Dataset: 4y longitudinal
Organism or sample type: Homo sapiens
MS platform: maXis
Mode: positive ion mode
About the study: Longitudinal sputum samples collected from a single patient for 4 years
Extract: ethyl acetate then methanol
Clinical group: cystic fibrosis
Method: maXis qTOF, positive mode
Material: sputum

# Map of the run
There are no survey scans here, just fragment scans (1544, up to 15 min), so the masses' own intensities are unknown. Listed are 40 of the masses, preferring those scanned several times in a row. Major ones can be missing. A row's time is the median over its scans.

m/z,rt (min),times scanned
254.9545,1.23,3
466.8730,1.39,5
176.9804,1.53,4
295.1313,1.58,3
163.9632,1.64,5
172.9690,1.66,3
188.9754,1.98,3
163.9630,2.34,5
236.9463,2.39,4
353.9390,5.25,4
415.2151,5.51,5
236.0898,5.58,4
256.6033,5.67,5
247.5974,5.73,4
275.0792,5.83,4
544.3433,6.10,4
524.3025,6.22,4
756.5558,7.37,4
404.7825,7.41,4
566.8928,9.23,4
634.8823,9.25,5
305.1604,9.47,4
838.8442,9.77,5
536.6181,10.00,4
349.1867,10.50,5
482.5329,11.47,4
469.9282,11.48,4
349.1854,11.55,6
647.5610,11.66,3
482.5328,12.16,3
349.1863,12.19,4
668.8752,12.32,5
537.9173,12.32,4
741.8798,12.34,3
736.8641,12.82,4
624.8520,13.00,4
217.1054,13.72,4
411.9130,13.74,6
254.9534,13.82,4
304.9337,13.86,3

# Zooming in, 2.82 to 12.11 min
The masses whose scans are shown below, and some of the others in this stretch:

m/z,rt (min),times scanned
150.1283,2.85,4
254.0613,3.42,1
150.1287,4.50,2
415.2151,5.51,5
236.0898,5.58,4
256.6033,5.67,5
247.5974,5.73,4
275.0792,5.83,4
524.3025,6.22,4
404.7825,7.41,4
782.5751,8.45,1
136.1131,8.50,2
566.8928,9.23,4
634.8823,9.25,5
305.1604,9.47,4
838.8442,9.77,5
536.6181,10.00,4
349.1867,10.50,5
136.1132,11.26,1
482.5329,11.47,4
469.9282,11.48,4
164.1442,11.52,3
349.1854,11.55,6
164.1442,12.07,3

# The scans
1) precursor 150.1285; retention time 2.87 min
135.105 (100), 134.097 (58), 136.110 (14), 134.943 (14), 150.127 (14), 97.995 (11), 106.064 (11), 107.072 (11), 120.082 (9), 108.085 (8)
The ion is C10H16N+. Confidence 1.00. Class: Pyridines and derivatives.

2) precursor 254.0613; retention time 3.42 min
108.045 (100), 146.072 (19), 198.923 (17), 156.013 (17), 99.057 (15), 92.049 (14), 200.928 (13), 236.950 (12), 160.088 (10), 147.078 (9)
Likely formula C10H11N3O3S ([M+H]+, ion C10H12N3O3S+). Confidence 0.98. Class: Benzene and substituted derivatives.

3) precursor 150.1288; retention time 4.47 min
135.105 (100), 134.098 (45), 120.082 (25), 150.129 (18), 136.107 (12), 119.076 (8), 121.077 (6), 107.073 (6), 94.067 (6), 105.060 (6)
The ion is C10H16N+. Confidence 1.00. Class: Pyridines and derivatives.

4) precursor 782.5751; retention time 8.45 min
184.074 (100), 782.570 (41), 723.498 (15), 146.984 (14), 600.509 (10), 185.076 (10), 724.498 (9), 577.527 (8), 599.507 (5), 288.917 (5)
Likely formula C44H80NO8P ([M+H]+, ion C44H81NO8P+). Confidence 0.93.

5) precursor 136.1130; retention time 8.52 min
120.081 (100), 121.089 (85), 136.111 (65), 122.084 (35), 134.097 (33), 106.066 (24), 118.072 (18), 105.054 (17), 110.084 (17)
The ion is C9H14N+. Confidence 0.92.

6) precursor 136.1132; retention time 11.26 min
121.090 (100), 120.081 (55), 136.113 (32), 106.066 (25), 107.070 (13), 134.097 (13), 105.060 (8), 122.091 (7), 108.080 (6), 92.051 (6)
The ion is C9H14N+. Confidence 1.00. Class: Pyridines and derivatives.

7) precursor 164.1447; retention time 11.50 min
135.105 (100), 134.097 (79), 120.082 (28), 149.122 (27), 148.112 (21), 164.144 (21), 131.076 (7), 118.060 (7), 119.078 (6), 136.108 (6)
Likely formula C11H17N ([M+H]+, ion C11H18N+). Confidence 0.99.

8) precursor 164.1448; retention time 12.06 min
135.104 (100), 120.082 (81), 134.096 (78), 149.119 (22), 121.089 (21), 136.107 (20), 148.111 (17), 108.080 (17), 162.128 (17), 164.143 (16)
Likely formula C11H17N ([M+H]+, ion C11H18N+). Confidence 0.96. Class: Pyridines and derivatives.

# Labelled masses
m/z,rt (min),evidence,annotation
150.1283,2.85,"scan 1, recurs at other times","C10H16N+ (perhaps background, or a peak's tail)"
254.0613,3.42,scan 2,probably C10H11N3O3S [M+H]+
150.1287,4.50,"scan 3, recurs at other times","C10H16N+ (perhaps background, or a peak's tail)"
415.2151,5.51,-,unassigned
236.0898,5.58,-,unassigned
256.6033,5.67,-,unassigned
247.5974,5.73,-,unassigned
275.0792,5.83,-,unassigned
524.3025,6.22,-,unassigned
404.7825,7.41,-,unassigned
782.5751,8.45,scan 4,probably C44H80NO8P [M+H]+
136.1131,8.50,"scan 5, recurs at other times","C9H14N+ (perhaps background, or a peak's tail)"
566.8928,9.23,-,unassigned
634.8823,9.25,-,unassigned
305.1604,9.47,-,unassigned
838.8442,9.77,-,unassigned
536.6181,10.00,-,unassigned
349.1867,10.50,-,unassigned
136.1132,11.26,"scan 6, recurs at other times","C9H14N+ (perhaps background, or a peak's tail)"
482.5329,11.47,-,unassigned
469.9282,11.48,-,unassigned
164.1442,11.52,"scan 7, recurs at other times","probably C11H17N [M+H]+ (perhaps background, or a peak's tail)"
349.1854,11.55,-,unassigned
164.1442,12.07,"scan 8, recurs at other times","probably C11H17N [M+H]+ (perhaps background, or a peak's tail)"